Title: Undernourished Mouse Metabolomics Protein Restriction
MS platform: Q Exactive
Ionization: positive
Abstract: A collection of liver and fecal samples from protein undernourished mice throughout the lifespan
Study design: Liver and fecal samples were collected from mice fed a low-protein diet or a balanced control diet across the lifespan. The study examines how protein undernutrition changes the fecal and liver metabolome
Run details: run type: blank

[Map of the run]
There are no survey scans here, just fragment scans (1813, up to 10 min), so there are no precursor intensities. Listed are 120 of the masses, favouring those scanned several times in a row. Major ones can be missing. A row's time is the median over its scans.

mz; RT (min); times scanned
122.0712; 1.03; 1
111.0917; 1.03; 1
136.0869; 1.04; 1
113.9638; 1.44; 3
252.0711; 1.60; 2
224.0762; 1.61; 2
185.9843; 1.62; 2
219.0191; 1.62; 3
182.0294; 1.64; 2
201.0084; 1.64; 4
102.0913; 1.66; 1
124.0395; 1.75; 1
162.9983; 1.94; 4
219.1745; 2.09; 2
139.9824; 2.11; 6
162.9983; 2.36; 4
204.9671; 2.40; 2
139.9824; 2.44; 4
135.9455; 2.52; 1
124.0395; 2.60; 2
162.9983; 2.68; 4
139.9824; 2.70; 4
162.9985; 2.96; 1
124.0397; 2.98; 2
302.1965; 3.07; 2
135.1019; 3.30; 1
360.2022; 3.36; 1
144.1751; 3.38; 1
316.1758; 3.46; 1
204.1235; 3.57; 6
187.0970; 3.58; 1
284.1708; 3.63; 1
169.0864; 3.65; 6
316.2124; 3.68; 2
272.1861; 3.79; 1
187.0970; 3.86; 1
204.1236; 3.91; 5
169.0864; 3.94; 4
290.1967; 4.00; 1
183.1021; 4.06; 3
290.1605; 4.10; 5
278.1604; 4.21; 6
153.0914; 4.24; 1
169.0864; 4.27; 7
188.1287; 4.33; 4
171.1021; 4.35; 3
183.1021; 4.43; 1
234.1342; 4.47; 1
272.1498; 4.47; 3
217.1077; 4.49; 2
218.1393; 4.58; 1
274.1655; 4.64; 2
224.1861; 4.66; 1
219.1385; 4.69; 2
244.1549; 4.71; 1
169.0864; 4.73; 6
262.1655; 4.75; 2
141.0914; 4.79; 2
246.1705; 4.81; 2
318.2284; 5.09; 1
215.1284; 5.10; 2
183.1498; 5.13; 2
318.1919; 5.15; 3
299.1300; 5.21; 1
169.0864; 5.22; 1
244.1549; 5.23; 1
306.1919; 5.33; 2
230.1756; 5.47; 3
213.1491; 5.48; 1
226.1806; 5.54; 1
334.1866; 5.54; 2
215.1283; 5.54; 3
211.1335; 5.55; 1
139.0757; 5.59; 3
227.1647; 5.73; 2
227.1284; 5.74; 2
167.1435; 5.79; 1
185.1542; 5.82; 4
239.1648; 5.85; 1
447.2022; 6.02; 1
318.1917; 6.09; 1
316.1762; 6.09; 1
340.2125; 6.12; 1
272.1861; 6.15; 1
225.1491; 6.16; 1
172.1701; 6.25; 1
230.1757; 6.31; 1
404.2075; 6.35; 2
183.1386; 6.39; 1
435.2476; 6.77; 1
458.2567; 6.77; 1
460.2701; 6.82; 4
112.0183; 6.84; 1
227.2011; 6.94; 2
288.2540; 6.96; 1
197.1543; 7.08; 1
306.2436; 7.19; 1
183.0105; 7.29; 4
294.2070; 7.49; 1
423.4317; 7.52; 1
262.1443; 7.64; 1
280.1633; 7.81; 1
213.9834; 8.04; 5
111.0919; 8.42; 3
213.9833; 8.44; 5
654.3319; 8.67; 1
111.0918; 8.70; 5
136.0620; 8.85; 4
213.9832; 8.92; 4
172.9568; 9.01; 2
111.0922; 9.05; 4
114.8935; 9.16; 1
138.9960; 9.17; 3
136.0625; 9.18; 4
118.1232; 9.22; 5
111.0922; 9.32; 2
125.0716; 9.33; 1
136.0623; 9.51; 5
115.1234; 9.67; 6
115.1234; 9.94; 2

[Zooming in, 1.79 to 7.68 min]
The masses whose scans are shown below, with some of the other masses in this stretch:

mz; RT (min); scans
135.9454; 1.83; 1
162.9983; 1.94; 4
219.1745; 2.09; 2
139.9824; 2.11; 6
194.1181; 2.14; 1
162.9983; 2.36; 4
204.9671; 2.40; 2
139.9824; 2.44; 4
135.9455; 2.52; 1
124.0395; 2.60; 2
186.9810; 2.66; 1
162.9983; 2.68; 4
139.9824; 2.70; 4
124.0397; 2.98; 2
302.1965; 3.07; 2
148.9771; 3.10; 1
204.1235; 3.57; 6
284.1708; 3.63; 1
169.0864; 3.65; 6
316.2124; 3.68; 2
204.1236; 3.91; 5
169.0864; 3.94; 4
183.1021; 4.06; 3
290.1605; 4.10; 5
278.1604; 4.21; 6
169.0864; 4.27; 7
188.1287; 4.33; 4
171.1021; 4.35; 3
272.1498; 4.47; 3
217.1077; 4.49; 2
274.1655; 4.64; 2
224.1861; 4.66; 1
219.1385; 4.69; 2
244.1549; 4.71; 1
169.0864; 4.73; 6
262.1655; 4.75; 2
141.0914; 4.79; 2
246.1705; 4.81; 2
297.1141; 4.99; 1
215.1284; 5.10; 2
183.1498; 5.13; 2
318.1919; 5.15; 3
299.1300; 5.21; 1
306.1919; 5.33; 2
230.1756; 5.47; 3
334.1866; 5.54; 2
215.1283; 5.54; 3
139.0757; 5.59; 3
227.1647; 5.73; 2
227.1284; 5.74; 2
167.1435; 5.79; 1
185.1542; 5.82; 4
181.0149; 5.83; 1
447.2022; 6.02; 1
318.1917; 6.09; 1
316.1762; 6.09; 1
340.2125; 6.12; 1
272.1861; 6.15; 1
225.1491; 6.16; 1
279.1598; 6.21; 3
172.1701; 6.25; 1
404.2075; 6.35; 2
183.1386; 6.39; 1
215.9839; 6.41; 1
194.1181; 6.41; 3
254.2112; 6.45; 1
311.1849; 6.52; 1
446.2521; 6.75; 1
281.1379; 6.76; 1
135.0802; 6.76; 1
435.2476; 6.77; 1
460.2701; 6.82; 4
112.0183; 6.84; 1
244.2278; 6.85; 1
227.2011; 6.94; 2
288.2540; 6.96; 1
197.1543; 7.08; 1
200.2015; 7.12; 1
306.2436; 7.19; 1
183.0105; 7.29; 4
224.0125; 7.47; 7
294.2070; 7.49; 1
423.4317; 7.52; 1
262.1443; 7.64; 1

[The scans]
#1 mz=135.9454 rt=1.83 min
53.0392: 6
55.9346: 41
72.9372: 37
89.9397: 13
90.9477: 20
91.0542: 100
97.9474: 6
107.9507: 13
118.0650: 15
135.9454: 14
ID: Reads as inorganic or metal-containing ion. This scan alone may not settle the call.

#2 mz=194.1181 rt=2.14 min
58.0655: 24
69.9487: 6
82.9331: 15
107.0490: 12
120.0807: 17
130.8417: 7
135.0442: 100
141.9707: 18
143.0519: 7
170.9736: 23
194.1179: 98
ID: Tentatively (4-carboxyphenyl)methyl-trimethylazanium, C[N+](C)(C)Cc1ccc(C(=O)O)cc1 or a related isomer (C11H16NO2, [M]+).
Chance of each structure for C11H16NO2 [M]+: (4-carboxyphenyl)methyl-trimethylazanium, C[N+](C)(C)Cc1ccc(C(=O)O)cc1 0.47; (3-carboxyphenyl)methyl-trimethylazanium, C[N+](C)(C)Cc1cccc(C(=O)O)c1 0.06; not listed 0.47
Peaks: 58.0655 C3H8N+; 107.0490 C7H7O+ (loss of C4H9NO); 120.0807 C8H10N+ (loss of C3H6O2); 135.0442 C8H7O2+ (loss of C3H9N); 194.1179 C11H16NO2+ (precursor)

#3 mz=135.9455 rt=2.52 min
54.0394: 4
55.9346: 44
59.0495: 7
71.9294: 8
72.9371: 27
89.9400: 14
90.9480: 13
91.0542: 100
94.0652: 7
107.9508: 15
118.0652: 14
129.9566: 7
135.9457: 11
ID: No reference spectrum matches. No confident formula. Losses from the precursor: CO to 107.9508, CH2O2 to 89.9400.

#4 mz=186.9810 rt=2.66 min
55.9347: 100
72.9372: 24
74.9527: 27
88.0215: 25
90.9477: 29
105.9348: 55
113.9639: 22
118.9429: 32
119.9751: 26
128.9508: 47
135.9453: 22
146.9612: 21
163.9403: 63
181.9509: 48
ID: Reads as inorganic or metal-containing ion.

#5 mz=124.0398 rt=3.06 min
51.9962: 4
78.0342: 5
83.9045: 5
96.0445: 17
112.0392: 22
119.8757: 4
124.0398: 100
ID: Likely formula C6H5NO2 ([M+H]+, ion C6H6NO2+).
Peaks: 78.0342 C5H4N+ (loss of CH2O2); 96.0445 C5H6NO+ (loss of CO); 124.0398 C6H6NO2+ (precursor)

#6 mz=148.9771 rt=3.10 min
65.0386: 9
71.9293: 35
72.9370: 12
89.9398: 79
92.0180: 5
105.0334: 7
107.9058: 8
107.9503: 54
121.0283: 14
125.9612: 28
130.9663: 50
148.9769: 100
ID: Reads as inorganic or metal-containing ion.

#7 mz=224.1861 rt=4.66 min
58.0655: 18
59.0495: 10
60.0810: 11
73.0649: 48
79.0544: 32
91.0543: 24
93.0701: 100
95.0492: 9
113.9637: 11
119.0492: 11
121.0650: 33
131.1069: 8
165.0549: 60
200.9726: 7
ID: Ion formula probably C10H26NO4+.
Chance of each structure for C10H22O4 [M+NH4]+: COCC(C)OCC(C)OCC(C)O 0.19; not listed 0.81
Peaks: 59.0495 C3H7O+; 73.0649 C4H9O+; 79.0544 C6H7+; 91.0543 C7H7+; 93.0701 C7H9+; 95.0492 C6H7O+; 131.1069 C7H15O2+

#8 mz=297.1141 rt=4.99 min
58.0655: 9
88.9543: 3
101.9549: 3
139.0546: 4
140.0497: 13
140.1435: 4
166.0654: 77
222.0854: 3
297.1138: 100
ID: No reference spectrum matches. Tentative formulas, best first: C19H13N4+ 0.44.

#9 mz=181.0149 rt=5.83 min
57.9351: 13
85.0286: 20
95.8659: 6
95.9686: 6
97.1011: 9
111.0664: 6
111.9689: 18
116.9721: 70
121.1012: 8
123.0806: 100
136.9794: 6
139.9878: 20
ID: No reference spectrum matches. No confident formula.

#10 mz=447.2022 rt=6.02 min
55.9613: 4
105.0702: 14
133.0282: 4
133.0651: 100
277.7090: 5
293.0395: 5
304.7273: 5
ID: Ion formula probably C24H31O8+.
Chance of each structure for C24H30O8 [M+H]+: Cc1ccc(C(=O)C(O)(C(=O)c2ccc(C)c(C)c2)C(O)C(O)C(O)C(O)CO)cc1C 0.14; Cc1cccc(C(=O)C(O)(C(=O)c2cccc(C)c2C)C(O)C(O)C(O)C(O)CO)c1C 0.05; not listed 0.81
Peaks: 105.0702 C8H9+; 133.0282 C8H5O2+; 133.0651 C9H9O+

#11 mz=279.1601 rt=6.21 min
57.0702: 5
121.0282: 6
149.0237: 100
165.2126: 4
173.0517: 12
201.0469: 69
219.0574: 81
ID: Tentatively Dibutyl phthalate, CCCCOC(=O)c1ccccc1C(=O)OCCCC or a related isomer (C16H22O4, [M+H]+).

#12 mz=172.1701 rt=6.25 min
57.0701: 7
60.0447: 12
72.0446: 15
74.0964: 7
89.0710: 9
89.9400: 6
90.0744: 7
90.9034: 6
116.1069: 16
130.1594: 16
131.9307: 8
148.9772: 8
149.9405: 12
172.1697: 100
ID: [M+H]+ of C10H21NO; best candidate, uncertain: N,N-Dibutylacetamide, CCCCN(CCCC)C(C)=O. Class: Carboxylic acids and derivatives. This scan alone may not settle the call.
Chance of each structure for C10H21NO [M+H]+: N,N-Dibutylacetamide, CCCCN(CCCC)C(C)=O 0.59; not listed 0.41
Peaks: 57.0701 C4H9+; 60.0447 C2H6NO+; 72.0446 C3H6NO+; 74.0964 C4H12N+ (loss of C6H10O); 116.1069 C6H14NO+ (loss of C4H8); 130.1594 C8H20N+ (loss of C2H2O); 172.1697 C10H22NO+ (precursor)

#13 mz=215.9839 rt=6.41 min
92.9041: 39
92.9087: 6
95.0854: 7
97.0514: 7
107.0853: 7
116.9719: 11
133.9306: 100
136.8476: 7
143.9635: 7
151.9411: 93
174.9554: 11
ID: Reads as inorganic or metal-containing ion.

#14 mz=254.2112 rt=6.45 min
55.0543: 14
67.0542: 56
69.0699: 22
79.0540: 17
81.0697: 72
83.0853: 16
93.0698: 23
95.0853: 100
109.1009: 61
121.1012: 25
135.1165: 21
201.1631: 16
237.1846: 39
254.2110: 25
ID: The ion is C15H28NO2+.
Peaks: 55.0543 C4H7+; 67.0542 C5H7+; 69.0699 C5H9+; 79.0540 C6H7+; 81.0697 C6H9+; 83.0853 C6H11+; 93.0698 C7H9+; 95.0853 C7H11+; 109.1009 C8H13+; 121.1012 C9H13+; 135.1165 C10H15+; 201.1631 C15H21+ (loss of 2 H2O + NH3); 237.1846 C15H25O2+ (loss of NH3); 254.2110 C15H28NO2+ (precursor)

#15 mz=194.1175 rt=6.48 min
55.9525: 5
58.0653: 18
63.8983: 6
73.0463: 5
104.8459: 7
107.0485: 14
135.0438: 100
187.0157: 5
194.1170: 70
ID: Tentatively (4-carboxyphenyl)methyl-trimethylazanium, C[N+](C)(C)Cc1ccc(C(=O)O)cc1 or a related isomer (C11H16NO2, [M]+).
Chance of each structure for C11H16NO2 [M]+: (4-carboxyphenyl)methyl-trimethylazanium, C[N+](C)(C)Cc1ccc(C(=O)O)cc1 0.34; (3-carboxyphenyl)methyl-trimethylazanium, C[N+](C)(C)Cc1cccc(C(=O)O)c1 0.06; not listed 0.60
Peaks: 58.0653 C3H8N+; 107.0485 C7H7O+ (loss of C4H9NO); 135.0438 C8H7O2+ (loss of C3H9N); 194.1170 C11H16NO2+ (precursor)

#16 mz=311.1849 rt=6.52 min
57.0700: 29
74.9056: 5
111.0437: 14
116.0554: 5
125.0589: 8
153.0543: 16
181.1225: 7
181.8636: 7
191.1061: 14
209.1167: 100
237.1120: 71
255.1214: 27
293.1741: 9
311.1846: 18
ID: Likely formula C17H26O5 ([M+H]+, ion C17H27O5+).
Peaks: 57.0700 C4H9+; 111.0437 C6H7O2+; 125.0589 C7H9O2+; 153.0543 C8H9O3+; 181.1225 C11H17O2+; 191.1061 C12H15O2+; 209.1167 C12H17O3+; 237.1120 C13H17O4+ (loss of C4H10O); 293.1741 C17H25O4+ (loss of H2O); 311.1846 C17H27O5+ (precursor)

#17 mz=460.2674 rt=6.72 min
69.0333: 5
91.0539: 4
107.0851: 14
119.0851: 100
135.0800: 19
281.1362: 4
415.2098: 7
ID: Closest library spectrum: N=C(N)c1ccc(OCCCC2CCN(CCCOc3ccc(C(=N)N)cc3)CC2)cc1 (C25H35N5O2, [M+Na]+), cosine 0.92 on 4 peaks; too weak to name it. Tentative formulas, best first: C22H42N3O3S2+ 0.11; C21H38N3O8+ 0.08.

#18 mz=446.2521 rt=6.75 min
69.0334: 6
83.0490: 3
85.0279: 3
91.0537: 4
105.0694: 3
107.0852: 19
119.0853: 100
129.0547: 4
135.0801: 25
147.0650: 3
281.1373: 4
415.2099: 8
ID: Likely formula C25H32O6 ([M+NH4]+, ion C25H36NO6+).
Chance of each structure for C25H32O6 [M+NH4]+: Cc1ccc(C2OC(C(O)CO)C3OC(c4ccc(C)c(C)c4)OC(C)C3O2)cc1C 0.13; Cc1ccc(C2OC3COC(c4ccc(C(C)C)cc4)OC3C(C(O)CO)O2)cc1C 0.09; Cc1ccc(C2OCC3OC(c4ccc(C(C)C)cc4)OC(C(O)CO)C3O2)cc1C 0.05; not listed 0.73
Peaks: 69.0334 C4H5O+; 91.0537 C7H7+; 107.0852 C8H11+; 119.0853 C9H11+; 135.0801 C9H11O+

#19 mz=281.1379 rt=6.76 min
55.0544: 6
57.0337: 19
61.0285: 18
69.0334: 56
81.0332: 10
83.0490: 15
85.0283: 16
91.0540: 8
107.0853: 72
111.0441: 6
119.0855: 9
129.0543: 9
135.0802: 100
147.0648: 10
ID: The ion is C15H21O5+.
Chance of each structure for C15H22O6 [M+H-H2O]+: Cc1ccc(C2OC(CO)C(O)C(C(O)CO)O2)cc1C 0.27; Cc1ccc(C2OCC(O)C(C(O)C(O)CO)O2)cc1C 0.09; Cc1ccc(C2OCC(O)C(C(O)C(O)CO)O2)c(C)c1 0.07; not listed 0.57
Peaks: 55.0544 C4H7+; 57.0337 C3H5O+; 61.0285 C2H5O2+; 69.0334 C4H5O+; 81.0332 C5H5O+; 83.0490 C5H7O+; 85.0283 C4H5O2+; 91.0540 C7H7+; 107.0853 C8H11+; 111.0441 C6H7O2+; 119.0855 C9H11+; 129.0543 C6H9O3+; 135.0802 C9H11O+; 147.0648 C6H11O4+

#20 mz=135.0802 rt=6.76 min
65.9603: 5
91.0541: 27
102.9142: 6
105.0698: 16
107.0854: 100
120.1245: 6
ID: The ion is C9H11O+. Class: Benzene and substituted derivatives. May be an in-source fragment.
Peaks: 91.0541 C7H7+ (loss of C2H4O); 105.0698 C8H9+ (loss of CH2O); 107.0854 C8H11+ (loss of CO)

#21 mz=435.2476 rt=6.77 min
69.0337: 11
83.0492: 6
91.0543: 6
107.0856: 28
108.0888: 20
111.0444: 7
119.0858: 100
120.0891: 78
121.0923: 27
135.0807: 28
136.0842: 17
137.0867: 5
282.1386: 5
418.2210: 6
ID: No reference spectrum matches. Tentative formulas, best first: C21H36N2NaO6+ 0.17.

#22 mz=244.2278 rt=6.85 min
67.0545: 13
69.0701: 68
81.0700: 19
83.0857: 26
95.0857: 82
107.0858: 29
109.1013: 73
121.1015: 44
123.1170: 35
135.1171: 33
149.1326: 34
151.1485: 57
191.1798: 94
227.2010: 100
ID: The ion is C14H30NO2+.
Peaks: 67.0545 C5H7+; 69.0701 C5H9+; 81.0700 C6H9+; 83.0857 C6H11+; 95.0857 C7H11+; 107.0858 C8H11+; 109.1013 C8H13+; 121.1015 C9H13+; 123.1170 C9H15+; 149.1326 C11H17+; 151.1485 C11H19+; 191.1798 C14H23+ (loss of 2 H2O + NH3); 227.2010 C14H27O2+ (loss of NH3)

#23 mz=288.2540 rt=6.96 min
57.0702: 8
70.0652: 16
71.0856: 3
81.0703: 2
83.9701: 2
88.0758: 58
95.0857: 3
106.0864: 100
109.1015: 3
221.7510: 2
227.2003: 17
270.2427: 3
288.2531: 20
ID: Level 2: Lauryl diethanolamide | C16H33NO3 | [M+H]+ | CCCCCCCCCCCC(=O)N(CCO)CCO The spectrum does not place double bonds or branches.
Peaks: 57.0702 C4H9+; 70.0652 C4H8N+; 71.0856 C5H11+; 81.0703 C6H9+; 88.0758 C4H10NO+; 95.0857 C7H11+; 106.0864 C4H12NO2+; 109.1015 C8H13+; 227.2003 C14H27O2+ (loss of C2H7NO); 270.2427 C16H32NO2+ (loss of H2O); 288.2531 C16H34NO3+ (precursor)

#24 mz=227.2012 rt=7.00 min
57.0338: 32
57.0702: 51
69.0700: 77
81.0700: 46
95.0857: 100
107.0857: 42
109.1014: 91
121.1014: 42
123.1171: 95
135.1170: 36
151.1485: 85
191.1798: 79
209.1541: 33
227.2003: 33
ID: Likely formula C14H26O2 ([M+H]+, ion C14H27O2+).
Peaks: 57.0338 C3H5O+; 57.0702 C4H9+; 69.0700 C5H9+; 81.0700 C6H9+; 95.0857 C7H11+; 107.0857 C8H11+; 109.1014 C8H13+; 121.1014 C9H13+; 123.1171 C9H15+; 151.1485 C11H19+ (loss of C3H8O2); 191.1798 C14H23+ (loss of 2 H2O); 227.2003 C14H27O2+ (precursor)

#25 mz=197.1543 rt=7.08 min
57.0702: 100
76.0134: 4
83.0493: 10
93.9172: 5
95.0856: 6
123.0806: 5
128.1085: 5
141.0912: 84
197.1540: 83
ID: Likely formula C12H20O2 ([M+H]+, ion C12H21O2+).
Chance of each structure for C12H20O2 [M+H]+: 2-tert-butyl-5,5-dimethylcyclohexane-1,3-dione, CC1(C)CC(=O)C(C(C)(C)C)C(=O)C1 0.44; 5,5-dimethyl-3-(2-methylpropoxy)cyclohex-2-en-1-one, CC(C)COC1=CC(=O)CC(C)(C)C1 0.06; not listed 0.50
Peaks: 57.0702 C4H9+; 83.0493 C5H7O+; 95.0856 C7H11+; 123.0806 C8H11O+ (loss of C4H10O); 141.0912 C8H13O2+ (loss of C4H8); 197.1540 C12H21O2+ (precursor)

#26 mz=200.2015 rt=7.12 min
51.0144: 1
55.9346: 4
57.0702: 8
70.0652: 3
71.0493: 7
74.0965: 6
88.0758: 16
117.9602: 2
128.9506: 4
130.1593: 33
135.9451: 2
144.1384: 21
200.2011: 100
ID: Likely formula C12H25NO ([M+H]+, ion C12H26NO+).
Chance of each structure for C12H25NO [M+H]+: N,N-dibutylbutanamide, CCCCN(CCCC)C(=O)CCC 0.47; not listed 0.53
Peaks: 57.0702 C4H9+; 70.0652 C4H8N+; 71.0493 C4H7O+; 74.0965 C4H12N+; 88.0758 C4H10NO+; 130.1593 C8H20N+ (loss of C4H6O); 144.1384 C8H18NO+ (loss of C4H8); 200.2011 C12H26NO+ (precursor)

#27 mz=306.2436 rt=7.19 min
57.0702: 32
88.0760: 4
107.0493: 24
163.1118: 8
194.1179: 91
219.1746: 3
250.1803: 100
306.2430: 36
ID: The ion is C19H32NO2+. Class: Benzene and substituted derivatives.
Peaks: 57.0702 C4H9+; 88.0760 C4H10NO+; 107.0493 C7H7O+; 163.1118 C11H15O+; 194.1179 C11H16NO2+; 250.1803 C15H24NO2+ (loss of C4H8); 306.2430 C19H32NO2+ (precursor)

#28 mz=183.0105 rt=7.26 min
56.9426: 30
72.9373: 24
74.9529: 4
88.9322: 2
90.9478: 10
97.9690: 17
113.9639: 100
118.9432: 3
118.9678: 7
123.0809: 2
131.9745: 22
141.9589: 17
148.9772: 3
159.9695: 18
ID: Reads as inorganic or metal-containing ion.

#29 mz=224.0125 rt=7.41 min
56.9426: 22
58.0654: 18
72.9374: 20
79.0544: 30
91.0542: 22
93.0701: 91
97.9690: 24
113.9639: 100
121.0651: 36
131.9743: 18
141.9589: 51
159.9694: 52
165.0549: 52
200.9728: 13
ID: Reads as inorganic or metal-containing ion.

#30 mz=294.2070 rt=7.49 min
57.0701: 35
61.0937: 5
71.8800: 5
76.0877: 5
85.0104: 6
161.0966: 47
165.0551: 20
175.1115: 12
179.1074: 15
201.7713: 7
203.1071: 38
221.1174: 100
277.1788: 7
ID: The ion is C17H28NO3+.
Peaks: 57.0701 C4H9+; 161.0966 C11H13O+; 165.0551 C9H9O3+; 175.1115 C12H15O+; 179.1074 C11H15O2+; 221.1174 C13H17O3+ (loss of C4H11N)

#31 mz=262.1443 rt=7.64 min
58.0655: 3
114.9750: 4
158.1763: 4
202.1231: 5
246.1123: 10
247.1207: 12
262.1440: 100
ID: The ion is C15H20NO3+.
Peaks: 58.0655 C3H8N+; 202.1231 C13H16NO+ (loss of C2H4O2); 246.1123 C14H16NO3+ (loss of CH4); 247.1207 C14H17NO3+•; 262.1440 C15H20NO3+ (precursor)

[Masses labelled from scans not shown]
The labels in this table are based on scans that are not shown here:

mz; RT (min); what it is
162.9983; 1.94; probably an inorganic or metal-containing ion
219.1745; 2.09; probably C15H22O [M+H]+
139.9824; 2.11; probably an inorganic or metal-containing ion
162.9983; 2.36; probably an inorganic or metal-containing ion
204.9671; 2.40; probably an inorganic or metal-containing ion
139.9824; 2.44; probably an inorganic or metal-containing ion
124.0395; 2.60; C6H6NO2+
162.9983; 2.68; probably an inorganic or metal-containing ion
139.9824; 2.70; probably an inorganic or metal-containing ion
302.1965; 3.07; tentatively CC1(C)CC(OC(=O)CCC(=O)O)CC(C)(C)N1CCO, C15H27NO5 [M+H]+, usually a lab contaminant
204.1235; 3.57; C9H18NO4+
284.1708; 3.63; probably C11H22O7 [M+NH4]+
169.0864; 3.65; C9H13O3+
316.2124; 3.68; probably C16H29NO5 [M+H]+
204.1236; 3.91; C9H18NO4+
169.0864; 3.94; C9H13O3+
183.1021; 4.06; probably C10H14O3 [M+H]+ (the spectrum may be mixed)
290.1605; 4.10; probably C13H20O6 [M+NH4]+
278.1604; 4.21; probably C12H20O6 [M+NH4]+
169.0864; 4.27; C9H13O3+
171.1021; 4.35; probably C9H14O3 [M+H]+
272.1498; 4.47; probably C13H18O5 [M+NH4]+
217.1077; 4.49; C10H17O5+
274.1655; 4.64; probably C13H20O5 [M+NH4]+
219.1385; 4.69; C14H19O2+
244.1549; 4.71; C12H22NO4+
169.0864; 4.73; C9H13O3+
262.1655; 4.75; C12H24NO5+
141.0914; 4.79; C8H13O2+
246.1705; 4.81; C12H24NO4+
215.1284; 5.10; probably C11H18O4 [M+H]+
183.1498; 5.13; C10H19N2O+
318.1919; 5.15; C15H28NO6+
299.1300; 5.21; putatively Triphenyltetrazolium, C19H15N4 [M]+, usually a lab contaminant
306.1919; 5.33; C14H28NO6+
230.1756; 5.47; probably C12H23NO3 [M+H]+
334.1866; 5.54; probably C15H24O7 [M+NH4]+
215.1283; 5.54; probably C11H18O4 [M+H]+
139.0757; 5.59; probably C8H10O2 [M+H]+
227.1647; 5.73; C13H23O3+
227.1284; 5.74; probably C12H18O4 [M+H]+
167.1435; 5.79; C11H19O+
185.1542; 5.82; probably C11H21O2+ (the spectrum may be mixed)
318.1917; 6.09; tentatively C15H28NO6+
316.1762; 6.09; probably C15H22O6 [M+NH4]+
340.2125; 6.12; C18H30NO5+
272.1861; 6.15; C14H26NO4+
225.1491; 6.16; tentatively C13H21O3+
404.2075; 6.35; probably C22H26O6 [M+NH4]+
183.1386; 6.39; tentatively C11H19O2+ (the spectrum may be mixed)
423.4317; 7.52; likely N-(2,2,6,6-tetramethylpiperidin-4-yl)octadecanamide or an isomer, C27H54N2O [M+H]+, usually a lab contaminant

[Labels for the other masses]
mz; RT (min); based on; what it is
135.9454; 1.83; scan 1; probably an inorganic or metal-containing ion
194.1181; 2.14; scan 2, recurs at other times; tentatively (4-carboxyphenyl)methyl-trimethylazanium or an isomer, C11H16NO2 [M]+, usually a lab contaminant (perhaps background, or a peak's tail)
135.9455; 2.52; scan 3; unassigned
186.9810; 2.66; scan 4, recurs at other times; probably an inorganic or metal-containing ion (perhaps background, or a peak's tail)
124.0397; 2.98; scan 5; probably C6H5NO2 [M+H]+
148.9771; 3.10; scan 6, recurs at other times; probably an inorganic or metal-containing ion (perhaps background, or a peak's tail)
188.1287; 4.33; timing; probably [M+NH4]+ of the molecule that gives 171.1021 (C9H14O3)
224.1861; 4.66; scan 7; tentatively C10H26NO4+
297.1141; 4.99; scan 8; unassigned
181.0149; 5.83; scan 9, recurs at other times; unassigned (perhaps background, or a peak's tail)
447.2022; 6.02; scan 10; tentatively C24H31O8+
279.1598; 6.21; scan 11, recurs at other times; tentatively Dibutyl phthalate or an isomer, C16H22O4 [M+H]+, usually a lab contaminant (perhaps background, or a peak's tail)
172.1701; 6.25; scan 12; tentatively N,N-Dibutylacetamide, C10H21NO [M+H]+, usually a lab contaminant
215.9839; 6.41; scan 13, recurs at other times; probably an inorganic or metal-containing ion (perhaps background, or a peak's tail)
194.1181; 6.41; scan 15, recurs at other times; tentatively (4-carboxyphenyl)methyl-trimethylazanium or an isomer, C11H16NO2 [M]+, usually a lab contaminant (perhaps background, or a peak's tail)
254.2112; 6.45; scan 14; C15H28NO2+
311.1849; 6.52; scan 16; probably C17H26O5 [M+H]+
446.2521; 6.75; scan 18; probably C25H32O6 [M+NH4]+
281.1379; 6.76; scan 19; C15H21O5+
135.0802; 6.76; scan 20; C9H11O+
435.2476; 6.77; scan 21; unassigned
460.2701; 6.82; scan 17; unassigned
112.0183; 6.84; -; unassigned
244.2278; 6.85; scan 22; C14H30NO2+
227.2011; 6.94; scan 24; probably C14H26O2 [M+H]+
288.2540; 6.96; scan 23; putatively Lauryl diethanolamide or an isomer, C16H33NO3 [M+H]+, usually a lab contaminant
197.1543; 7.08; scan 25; probably C12H20O2 [M+H]+
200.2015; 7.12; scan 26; probably C12H25NO [M+H]+
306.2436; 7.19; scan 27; C19H32NO2+
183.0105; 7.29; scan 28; probably an inorganic or metal-containing ion
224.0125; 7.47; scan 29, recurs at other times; probably an inorganic or metal-containing ion (perhaps background, or a peak's tail)
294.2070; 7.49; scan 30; C17H28NO3+
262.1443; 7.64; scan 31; C15H20NO3+

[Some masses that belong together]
- At 4.35 min, 2 masses probably come from one molecule, C9H14O3: 171.1021 [M+H]+ and 188.1287 [M+NH4]+.